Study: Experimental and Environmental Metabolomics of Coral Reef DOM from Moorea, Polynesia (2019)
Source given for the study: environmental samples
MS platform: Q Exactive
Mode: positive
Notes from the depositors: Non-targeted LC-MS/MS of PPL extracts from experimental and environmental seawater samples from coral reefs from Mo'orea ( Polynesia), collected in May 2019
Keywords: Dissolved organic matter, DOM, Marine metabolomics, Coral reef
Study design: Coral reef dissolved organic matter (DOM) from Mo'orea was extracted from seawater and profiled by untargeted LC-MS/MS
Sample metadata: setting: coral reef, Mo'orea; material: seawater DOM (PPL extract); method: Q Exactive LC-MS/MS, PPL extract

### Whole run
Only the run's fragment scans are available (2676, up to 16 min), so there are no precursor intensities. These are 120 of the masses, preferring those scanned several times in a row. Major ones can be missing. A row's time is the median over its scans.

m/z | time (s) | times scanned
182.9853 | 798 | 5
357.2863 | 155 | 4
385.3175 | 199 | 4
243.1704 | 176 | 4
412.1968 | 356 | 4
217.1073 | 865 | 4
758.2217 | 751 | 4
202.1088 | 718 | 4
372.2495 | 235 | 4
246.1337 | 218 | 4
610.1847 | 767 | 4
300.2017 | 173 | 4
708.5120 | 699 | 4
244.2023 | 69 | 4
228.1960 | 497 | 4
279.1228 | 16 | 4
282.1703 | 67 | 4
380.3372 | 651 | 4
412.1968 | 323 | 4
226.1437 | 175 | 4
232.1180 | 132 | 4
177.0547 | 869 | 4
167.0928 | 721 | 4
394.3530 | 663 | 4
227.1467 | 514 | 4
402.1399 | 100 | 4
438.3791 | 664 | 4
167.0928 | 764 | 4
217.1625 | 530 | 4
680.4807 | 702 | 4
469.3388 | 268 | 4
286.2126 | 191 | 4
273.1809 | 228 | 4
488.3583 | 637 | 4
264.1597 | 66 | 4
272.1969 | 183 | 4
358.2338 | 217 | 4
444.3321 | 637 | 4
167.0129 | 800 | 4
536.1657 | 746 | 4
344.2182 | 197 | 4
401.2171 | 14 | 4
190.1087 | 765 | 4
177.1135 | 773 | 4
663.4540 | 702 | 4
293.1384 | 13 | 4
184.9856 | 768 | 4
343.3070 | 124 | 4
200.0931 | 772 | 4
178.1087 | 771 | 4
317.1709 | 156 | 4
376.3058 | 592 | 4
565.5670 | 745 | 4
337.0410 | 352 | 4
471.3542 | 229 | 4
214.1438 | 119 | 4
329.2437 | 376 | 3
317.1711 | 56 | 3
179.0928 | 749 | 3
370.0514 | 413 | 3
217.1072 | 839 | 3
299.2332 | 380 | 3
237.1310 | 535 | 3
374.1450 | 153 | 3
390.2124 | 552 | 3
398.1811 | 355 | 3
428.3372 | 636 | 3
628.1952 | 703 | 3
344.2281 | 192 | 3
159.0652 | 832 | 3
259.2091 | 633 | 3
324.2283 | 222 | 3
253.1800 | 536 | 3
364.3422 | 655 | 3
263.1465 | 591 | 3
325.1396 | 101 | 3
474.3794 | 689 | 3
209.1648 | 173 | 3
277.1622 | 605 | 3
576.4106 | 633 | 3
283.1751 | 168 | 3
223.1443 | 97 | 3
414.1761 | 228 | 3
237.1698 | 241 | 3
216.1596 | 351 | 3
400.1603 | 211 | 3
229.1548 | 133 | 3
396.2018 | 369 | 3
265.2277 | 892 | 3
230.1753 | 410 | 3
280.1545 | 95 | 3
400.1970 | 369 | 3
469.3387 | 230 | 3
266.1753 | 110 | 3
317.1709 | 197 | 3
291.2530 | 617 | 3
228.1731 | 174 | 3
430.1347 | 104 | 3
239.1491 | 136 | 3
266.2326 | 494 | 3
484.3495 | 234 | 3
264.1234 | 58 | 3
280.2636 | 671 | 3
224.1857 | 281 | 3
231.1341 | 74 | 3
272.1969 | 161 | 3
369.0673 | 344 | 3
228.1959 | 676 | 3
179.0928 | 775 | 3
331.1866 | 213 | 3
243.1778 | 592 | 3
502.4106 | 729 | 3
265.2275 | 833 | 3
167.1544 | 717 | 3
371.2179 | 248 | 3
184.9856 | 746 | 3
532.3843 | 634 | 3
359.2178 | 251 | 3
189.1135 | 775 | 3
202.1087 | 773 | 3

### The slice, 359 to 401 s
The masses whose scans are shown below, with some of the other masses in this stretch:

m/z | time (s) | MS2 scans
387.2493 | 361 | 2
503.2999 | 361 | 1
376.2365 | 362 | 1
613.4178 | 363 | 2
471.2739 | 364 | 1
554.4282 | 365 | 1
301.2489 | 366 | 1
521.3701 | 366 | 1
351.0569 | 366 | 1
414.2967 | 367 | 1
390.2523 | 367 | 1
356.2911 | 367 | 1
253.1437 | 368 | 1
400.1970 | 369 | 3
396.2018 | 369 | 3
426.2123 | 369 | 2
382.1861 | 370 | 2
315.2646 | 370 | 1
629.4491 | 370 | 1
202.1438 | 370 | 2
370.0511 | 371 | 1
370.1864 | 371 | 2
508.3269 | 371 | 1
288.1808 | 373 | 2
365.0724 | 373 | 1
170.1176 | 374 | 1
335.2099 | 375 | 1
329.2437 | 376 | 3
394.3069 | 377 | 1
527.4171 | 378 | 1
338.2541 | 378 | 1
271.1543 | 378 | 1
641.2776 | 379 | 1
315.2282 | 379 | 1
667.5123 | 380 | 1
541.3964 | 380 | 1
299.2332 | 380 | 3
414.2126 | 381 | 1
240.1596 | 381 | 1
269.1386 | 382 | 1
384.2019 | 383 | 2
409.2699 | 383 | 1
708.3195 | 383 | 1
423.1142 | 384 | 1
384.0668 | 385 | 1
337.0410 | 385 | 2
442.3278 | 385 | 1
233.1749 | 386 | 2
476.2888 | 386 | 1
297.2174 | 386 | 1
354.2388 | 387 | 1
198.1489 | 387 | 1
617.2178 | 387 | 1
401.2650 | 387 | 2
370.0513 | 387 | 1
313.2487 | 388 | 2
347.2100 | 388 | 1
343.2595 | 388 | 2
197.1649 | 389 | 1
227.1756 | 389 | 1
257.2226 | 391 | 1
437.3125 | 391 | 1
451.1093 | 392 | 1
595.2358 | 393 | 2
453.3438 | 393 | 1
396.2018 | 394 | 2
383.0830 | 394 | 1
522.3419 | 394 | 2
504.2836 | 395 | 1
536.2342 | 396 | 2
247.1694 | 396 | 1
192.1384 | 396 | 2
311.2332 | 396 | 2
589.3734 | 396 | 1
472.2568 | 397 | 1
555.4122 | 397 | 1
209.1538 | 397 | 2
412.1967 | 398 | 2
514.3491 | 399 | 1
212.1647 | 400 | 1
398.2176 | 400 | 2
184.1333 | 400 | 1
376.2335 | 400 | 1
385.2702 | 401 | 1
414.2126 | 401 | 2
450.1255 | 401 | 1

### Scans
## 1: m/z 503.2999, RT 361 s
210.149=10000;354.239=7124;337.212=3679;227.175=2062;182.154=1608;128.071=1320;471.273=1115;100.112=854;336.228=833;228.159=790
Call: Neutral losses: CH4O to 471.273. By mass alone: 128.071 C6H10NO2+, 100.112 C6H14N+.

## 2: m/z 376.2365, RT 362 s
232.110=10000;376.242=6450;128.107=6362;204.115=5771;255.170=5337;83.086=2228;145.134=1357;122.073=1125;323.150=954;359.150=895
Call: Ranked ion formulas (unconfirmed): C18H35ClN3O3+, score 0.11. By mass alone: 145.134 C7H17N2O+, 128.107 C7H14NO+, 83.086 C6H11+.

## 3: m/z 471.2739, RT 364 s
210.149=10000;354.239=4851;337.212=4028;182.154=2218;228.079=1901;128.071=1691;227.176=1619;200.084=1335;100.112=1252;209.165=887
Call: By mass alone: 128.071 C6H10NO2+, 100.112 C6H14N+.

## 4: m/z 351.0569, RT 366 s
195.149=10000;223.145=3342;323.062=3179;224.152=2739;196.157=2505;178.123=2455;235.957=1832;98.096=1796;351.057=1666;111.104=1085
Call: Neutral losses: CO to 323.062. By mass alone: 98.096 C6H12N+.

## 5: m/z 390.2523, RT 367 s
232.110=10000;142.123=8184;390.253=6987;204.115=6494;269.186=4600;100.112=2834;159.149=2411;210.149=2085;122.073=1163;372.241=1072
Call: Ranked ion formulas (unconfirmed): C19H37ClN3O3+, score 0.10. Neutral losses: H2O to 372.241. By mass alone: 159.149 C8H19N2O+, 142.123 C8H16NO+, 100.112 C6H14N+.

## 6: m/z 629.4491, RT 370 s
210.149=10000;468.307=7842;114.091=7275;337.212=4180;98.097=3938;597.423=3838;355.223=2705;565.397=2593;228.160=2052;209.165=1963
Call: Ion C32H61N4O8+, likely [M+H]+ of C32H60N4O8; structure open.
Fragment ions:
- 98.097 C6H12N+
- 114.091 C6H12NO+
- 209.165 C12H21N2O+
- 210.149 C12H20NO2+
- 228.160 C12H22NO3+
- 337.212 C18H29N2O4+
- 355.223 C18H31N2O5+
- 468.307 C24H42N3O6+
- 565.397 C30H53N4O6+
- 597.423 C31H57N4O7+

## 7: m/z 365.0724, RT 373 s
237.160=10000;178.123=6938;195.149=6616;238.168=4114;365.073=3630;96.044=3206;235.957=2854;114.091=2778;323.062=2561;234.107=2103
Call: Neutral losses: C2H2O to 323.062. By mass alone: 114.091 C6H12NO+, 96.044 C5H6NO+.

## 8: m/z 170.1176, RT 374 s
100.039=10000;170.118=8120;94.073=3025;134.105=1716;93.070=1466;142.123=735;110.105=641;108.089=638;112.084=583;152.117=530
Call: Ion C9H16NO2+, likely [M+H]+ of C9H15NO2; structure open. This scan alone may not settle the call.
Fragment ions:
- 93.070 C7H9+
- 100.039 C4H6NO2+
- 142.123 C8H16NO+
- 170.118 C9H16NO2+ (precursor)

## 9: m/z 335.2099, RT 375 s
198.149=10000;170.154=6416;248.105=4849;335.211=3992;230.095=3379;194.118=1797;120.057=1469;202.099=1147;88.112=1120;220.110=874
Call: By mass alone: 170.154 C10H20NO+, 88.112 C5H14N+.

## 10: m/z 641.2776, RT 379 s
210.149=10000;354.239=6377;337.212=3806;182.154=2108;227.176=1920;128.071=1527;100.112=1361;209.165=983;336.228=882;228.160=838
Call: By mass alone: 128.071 C6H10NO2+, 100.112 C6H14N+.

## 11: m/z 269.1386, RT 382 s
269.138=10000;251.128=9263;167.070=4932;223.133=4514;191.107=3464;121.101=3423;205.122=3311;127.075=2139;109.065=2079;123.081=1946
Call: Ion formula C14H21O5+; adduct and structure open.
Fragment ions:
- 109.065 C7H9O+
- 121.101 C9H13+
- 123.081 C8H11O+
- 127.075 C7H11O2+
- 167.070 C9H11O3+
- 191.107 C12H15O2+
- 205.122 C13H17O2+
- 223.133 C13H19O3+
- 251.128 C14H19O4+
- 269.138 C14H21O5+ (precursor)

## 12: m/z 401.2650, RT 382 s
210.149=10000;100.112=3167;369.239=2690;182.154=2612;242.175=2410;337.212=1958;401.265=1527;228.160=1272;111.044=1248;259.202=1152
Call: Ion C20H37N2O6+, likely [M+H]+ of C20H36N2O6; structure open. Likely class: Fatty Acyls.
Possible structures for C20H36N2O6 [M+H]+ (probability):
- COC(=O)CCCCC(=O)NCCCCCCNC(=O)CCCCC(=O)OC: 0.24
- O=C(O)CCCCCC(=O)NCCCCCCNC(=O)CCCCCC(=O)O: 0.03
- none of these: 0.73
Fragment ions:
- 100.112 C6H14N+
- 111.044 C6H7O2+
- 182.154 C11H20NO+
- 210.149 C12H20NO2+
- 228.160 C12H22NO3+
- 242.175 C13H24NO3+
- 259.202 C13H27N2O3+
- 337.212 C18H29N2O4+
- 369.239 C19H33N2O5+
- 401.265 C20H37N2O6+ (precursor)

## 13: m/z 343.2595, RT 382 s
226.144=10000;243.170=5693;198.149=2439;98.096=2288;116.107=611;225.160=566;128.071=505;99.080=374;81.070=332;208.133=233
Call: Best ion formula, uncertain: C18H35N2O4+.
Fragment ions:
- 98.096 C6H12N+
- 116.107 C6H14NO+
- 128.071 C6H10NO2+
- 198.149 C11H20NO2+
- 225.160 C12H21N2O2+
- 226.144 C12H20NO3+
- 243.170 C12H23N2O3+

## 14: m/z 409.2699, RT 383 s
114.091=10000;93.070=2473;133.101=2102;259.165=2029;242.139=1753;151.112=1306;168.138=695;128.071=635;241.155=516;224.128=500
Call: Ion C22H37N2O5+, likely [M+H]+ of C22H36N2O5; structure open.
Fragment ions:
- 93.070 C7H9+
- 114.091 C6H12NO+
- 128.071 C6H10NO2+
- 133.101 C10H13+
- 151.112 C10H15O+
- 168.138 C10H18NO+
- 224.128 C12H18NO3+
- 241.155 C12H21N2O3+
- 242.139 C12H20NO4+
- 259.165 C12H23N2O4+

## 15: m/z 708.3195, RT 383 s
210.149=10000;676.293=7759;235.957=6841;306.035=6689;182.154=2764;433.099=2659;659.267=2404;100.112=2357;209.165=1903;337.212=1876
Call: Neutral losses: CH4O to 676.293. By mass alone: 100.112 C6H14N+.

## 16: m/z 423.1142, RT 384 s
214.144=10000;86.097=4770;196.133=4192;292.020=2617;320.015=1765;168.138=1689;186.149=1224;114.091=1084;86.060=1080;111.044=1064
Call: Ranked ion formulas (unconfirmed): C20H24ClN2O4S+, score 0.42. By mass alone: 168.138 C10H18NO+, 114.091 C6H12NO+, 111.044 C6H7O2+, 86.097 C5H12N+, 86.060 C4H8NO+.

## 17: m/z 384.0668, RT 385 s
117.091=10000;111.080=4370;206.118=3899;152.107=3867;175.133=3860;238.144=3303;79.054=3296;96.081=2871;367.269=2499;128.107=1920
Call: Ranked ion formulas (unconfirmed): C17H19ClNO5S+, score 0.18. By mass alone: 152.107 C9H14NO+, 128.107 C7H14NO+, 117.091 C6H13O2+, 111.080 C7H11O+, 96.081 C6H10N+, 79.054 C6H7+.

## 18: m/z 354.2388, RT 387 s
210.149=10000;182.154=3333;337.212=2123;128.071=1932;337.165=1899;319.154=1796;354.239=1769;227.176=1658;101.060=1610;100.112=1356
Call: Ion formula C18H32N3O4+; adduct and structure open.
Fragment ions:
- 100.112 C6H14N+
- 101.060 C5H9O2+
- 128.071 C6H10NO2+
- 182.154 C11H20NO+
- 210.149 C12H20NO2+
- 227.176 C12H23N2O2+
- 337.212 C18H29N2O4+
- 354.239 C18H32N3O4+ (precursor)

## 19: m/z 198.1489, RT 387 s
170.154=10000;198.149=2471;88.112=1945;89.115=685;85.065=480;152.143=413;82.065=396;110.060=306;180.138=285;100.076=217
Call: Ion formula C11H20NO2+; adduct and structure open. Possibly formed in the source.
Fragment ions:
- 85.065 C5H9O+
- 88.112 C5H14N+
- 152.143 C10H18N+
- 170.154 C10H20NO+
- 198.149 C11H20NO2+ (precursor)

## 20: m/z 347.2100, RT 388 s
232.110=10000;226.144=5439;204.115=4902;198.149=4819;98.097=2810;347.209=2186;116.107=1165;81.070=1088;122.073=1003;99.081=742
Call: Best ion formula, uncertain: C21H28N2NaO+. Another ion of the same compound would help confirm this.
Fragment ions:
- 81.070 C6H9+
- 98.097 C6H12N+
- 99.081 C6H11O+
- 116.107 C6H14NO+
- 122.073 C8H10O+•
- 226.144 C13H19N2Na+•
- 232.110 C15H15NNa+
- 347.209 C21H28N2NaO+ (precursor)

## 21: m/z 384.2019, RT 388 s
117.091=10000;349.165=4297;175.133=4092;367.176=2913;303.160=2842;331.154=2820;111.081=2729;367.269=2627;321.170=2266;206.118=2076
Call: Ion formula C19H30NO7+; adduct and structure open.
Fragment ions:
- 111.081 C7H11O+
- 117.091 C6H13O2+
- 175.133 C9H19O3+
- 206.118 C12H16NO2+
- 303.160 C18H23O4+
- 321.170 C18H25O5+
- 331.154 C19H23O5+
- 349.165 C19H25O6+
- 367.176 C19H27O7+

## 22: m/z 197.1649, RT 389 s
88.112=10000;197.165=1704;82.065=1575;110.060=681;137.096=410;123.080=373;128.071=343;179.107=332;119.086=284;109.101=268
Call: Ion C11H21N2O+, likely [M+H]+ of C11H20N2O; structure open.
Fragment ions:
- 82.065 C5H8N+
- 88.112 C5H14N+
- 110.060 C6H8NO+
- 137.096 C9H13O+
- 197.165 C11H21N2O+ (precursor)

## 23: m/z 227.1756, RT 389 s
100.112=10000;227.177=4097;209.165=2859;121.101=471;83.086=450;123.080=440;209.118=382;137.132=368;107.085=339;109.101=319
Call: Ion formula C12H23N2O2+; adduct and structure open.
Fragment ions:
- 83.086 C6H11+
- 100.112 C6H14N+
- 121.101 C9H13+
- 123.080 C8H11O+
- 209.165 C12H21N2O+
- 227.177 C12H23N2O2+ (precursor)

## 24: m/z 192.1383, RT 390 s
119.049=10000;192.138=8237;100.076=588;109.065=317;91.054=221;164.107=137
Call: Ion formula C12H18NO+; adduct and structure open. Likely class: Benzene and substituted derivatives.
Fragment ions:
- 100.076 C5H10NO+
- 119.049 C8H7O+
- 192.138 C12H18NO+ (precursor)

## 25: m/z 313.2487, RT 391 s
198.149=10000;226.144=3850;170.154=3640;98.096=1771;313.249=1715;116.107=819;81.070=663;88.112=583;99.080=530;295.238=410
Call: Ion C17H33N2O3+, likely [M+H]+ of C17H32N2O3; structure open.
Possible structures for C17H32N2O3 [M+H]+ (probability):
- CCCCCNC(=O)CCCCC(=O)NCCCCCC=O (in silico): 0.11
- none of these: 0.89
Fragment ions:
- 81.070 C6H9+
- 88.112 C5H14N+
- 98.096 C6H12N+
- 99.080 C6H11O+
- 116.107 C6H14NO+
- 170.154 C10H20NO+
- 198.149 C11H20NO2+
- 226.144 C12H20NO3+
- 295.238 C17H31N2O2+
- 313.249 C17H33N2O3+ (precursor)

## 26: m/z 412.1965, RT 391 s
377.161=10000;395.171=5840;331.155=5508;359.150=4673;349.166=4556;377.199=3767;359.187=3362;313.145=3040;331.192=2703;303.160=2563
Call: Ion C20H30NO8+, likely [M+NH4]+ of C20H26O8; structure open.
Fragment ions:
- 331.155 C19H23O5+
- 359.150 C20H23O6+
- 377.161 C20H25O7+
- 395.171 C20H27O8+

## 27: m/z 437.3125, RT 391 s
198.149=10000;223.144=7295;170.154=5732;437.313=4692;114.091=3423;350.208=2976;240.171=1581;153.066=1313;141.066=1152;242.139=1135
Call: Ion C23H41N4O4+, likely [M+H]+ of C23H40N4O4; structure open.
Fragment ions:
- 114.091 C6H12NO+
- 141.066 C6H9N2O2+
- 153.066 C7H9N2O2+
- 170.154 C10H20NO+
- 198.149 C11H20NO2+
- 223.144 C12H19N2O2+
- 240.171 C12H22N3O2+
- 242.139 C12H20NO4+
- 350.208 C18H28N3O4+
- 437.313 C23H41N4O4+ (precursor)

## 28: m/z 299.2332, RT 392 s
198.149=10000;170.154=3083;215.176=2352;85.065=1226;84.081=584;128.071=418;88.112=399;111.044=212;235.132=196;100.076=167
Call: Ion C16H31N2O3+, likely [M+H]+ of C16H30N2O3; structure open.
Fragment ions:
- 84.081 C5H10N+
- 85.065 C5H9O+
- 128.071 C6H10NO2+
- 170.154 C10H20NO+
- 198.149 C11H20NO2+
- 215.176 C11H23N2O2+

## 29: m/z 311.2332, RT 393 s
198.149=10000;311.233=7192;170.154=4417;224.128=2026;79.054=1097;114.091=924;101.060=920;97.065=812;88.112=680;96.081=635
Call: Ion formula C17H31N2O3+; adduct and structure open.
Fragment ions:
- 79.054 C6H7+
- 88.112 C5H14N+
- 96.081 C6H10N+
- 97.065 C6H9O+
- 101.060 C5H9O2+
- 114.091 C6H12NO+
- 170.154 C10H20NO+
- 198.149 C11H20NO2+
- 224.128 C12H18NO3+
- 311.233 C17H31N2O3+ (precursor)

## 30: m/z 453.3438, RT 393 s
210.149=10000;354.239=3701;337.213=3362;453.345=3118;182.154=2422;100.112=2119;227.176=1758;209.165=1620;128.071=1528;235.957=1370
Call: Ion C24H45N4O4+, likely [M+H]+ of C24H44N4O4; structure open. Likely class: Lactams.
Possible structures for C24H44N4O4 [M+H]+ (probability):
- O=C1CCCCC(=O)NCCCCCCNC(=O)CCCCC(=O)NCCCCCCN1: 0.16
- none of these: 0.84
Fragment ions:
- 100.112 C6H14N+
- 128.071 C6H10NO2+
- 182.154 C11H20NO+
- 209.165 C12H21N2O+
- 210.149 C12H20NO2+
- 227.176 C12H23N2O2+
- 337.213 C18H29N2O4+
- 354.239 C18H32N3O4+
- 453.345 C24H45N4O4+ (precursor)

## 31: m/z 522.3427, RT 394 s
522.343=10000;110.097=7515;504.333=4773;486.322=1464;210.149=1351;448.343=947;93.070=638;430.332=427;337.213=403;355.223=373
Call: Ion formula C29H48NO7+; adduct and structure open.
Fragment ions:
- 93.070 C7H9+
- 110.097 C7H12N+
- 210.149 C12H20NO2+
- 430.332 C27H44NO3+
- 448.343 C27H46NO4+
- 486.322 C29H44NO5+
- 504.333 C29H46NO6+
- 522.343 C29H48NO7+ (precursor)

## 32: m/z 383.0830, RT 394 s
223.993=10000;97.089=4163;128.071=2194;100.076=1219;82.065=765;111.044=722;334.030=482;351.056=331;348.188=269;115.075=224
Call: Ranked ion formulas (unconfirmed): C17H20ClN2O4S+, score 0.45. By mass alone: 128.071 C6H10NO2+, 111.044 C6H7O2+, 100.076 C5H10NO+, 82.065 C5H8N+.

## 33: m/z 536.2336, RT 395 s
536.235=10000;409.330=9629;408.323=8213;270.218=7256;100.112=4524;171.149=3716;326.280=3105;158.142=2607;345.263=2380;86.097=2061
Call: By mass alone: 171.149 C9H19N2O+, 100.112 C6H14N+, 86.097 C5H12N+.

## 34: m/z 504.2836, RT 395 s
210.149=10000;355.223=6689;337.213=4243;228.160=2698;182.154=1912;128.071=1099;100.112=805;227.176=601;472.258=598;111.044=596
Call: By mass alone: 128.071 C6H10NO2+, 111.044 C6H7O2+, 100.112 C6H14N+.

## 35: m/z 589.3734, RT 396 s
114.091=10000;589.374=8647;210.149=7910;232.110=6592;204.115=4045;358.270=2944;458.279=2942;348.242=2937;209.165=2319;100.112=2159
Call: By mass alone: 114.091 C6H12NO+, 100.112 C6H14N+.

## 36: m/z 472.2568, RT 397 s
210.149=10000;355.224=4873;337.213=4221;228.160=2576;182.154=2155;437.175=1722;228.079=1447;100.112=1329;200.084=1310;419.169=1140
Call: By mass alone: 100.112 C6H14N+.

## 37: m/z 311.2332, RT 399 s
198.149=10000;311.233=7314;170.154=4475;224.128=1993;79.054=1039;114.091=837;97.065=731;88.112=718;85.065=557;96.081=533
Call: Ion formula C17H31N2O3+; adduct and structure open.
Fragment ions:
- 79.054 C6H7+
- 85.065 C5H9O+
- 88.112 C5H14N+
- 96.081 C6H10N+
- 97.065 C6H9O+
- 114.091 C6H12NO+
- 170.154 C10H20NO+
- 198.149 C11H20NO2+
- 224.128 C12H18NO3+
- 311.233 C17H31N2O3+ (precursor)

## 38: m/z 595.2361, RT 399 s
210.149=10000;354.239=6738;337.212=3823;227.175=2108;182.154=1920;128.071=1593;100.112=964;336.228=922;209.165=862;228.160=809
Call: By mass alone: 128.071 C6H10NO2+, 100.112 C6H14N+.

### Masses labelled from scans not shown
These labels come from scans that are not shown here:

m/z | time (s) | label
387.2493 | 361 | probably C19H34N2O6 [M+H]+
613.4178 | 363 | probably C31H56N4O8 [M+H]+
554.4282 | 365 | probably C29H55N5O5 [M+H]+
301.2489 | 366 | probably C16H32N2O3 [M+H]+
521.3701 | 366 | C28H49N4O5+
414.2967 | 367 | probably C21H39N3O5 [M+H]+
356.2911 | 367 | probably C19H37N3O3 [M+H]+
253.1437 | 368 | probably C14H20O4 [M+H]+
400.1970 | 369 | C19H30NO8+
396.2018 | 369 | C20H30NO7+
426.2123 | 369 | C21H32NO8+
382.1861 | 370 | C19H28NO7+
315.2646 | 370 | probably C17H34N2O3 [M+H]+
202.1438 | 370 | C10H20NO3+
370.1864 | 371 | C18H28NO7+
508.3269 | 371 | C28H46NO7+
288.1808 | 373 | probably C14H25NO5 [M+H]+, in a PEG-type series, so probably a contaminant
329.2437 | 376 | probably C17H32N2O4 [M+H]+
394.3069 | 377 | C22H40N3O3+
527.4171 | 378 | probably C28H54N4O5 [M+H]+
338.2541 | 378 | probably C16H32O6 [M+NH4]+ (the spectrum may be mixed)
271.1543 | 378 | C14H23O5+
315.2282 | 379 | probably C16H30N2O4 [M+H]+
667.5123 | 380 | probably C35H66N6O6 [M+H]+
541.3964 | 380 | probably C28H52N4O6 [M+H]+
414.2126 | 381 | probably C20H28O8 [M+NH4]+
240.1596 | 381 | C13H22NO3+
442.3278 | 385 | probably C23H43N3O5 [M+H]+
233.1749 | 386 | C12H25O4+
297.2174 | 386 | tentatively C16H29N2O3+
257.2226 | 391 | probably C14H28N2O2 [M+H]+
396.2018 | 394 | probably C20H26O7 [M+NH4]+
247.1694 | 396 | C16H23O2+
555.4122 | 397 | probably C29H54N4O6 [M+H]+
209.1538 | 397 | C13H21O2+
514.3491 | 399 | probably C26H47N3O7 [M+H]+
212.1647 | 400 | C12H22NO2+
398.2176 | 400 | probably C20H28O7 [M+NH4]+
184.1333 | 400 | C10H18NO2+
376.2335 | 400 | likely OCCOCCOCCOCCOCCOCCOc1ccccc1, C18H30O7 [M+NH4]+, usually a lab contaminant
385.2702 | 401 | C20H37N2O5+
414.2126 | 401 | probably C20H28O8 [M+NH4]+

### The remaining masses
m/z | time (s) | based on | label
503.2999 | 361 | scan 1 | unknown
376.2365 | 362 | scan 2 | unknown
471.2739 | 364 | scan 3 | unknown
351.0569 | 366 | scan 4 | unknown
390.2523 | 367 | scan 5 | unknown
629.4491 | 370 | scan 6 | probably C32H60N4O8 [M+H]+
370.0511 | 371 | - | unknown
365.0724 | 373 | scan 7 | unknown
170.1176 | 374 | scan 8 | probably C9H15NO2 [M+H]+
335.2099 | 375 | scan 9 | unknown
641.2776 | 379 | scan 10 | unknown
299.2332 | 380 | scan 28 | probably C16H30N2O3 [M+H]+
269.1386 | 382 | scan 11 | C14H21O5+
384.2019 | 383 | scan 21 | C19H30NO7+
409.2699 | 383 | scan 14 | probably C22H36N2O5 [M+H]+
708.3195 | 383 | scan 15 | unknown
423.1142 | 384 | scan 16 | unknown
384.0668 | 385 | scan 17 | unknown
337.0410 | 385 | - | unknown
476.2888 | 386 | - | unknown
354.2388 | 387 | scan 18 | C18H32N3O4+
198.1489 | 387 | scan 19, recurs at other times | C11H20NO2+ (perhaps background, or a peak's tail)
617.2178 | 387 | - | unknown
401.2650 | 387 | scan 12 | probably C20H36N2O6 [M+H]+
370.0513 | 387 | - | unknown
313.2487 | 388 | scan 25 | probably C17H32N2O3 [M+H]+
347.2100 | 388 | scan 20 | tentatively C21H28N2NaO+
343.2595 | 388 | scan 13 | tentatively C18H35N2O4+
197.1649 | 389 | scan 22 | probably C11H20N2O [M+H]+
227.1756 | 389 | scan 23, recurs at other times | C12H23N2O2+ (perhaps background, or a peak's tail)
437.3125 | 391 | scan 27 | probably C23H40N4O4 [M+H]+
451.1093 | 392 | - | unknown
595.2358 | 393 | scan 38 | unknown
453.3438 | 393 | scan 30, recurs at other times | probably C24H44N4O4 [M+H]+ (perhaps background, or a peak's tail)
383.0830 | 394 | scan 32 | unknown
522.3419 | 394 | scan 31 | C29H48NO7+
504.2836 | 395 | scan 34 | unknown
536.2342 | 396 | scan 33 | unknown
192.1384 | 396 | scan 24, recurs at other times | C12H18NO+ (perhaps background, or a peak's tail)
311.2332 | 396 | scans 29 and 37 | C17H31N2O3+
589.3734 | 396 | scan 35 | unknown
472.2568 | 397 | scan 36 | unknown
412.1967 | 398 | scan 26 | probably C20H26O8 [M+NH4]+
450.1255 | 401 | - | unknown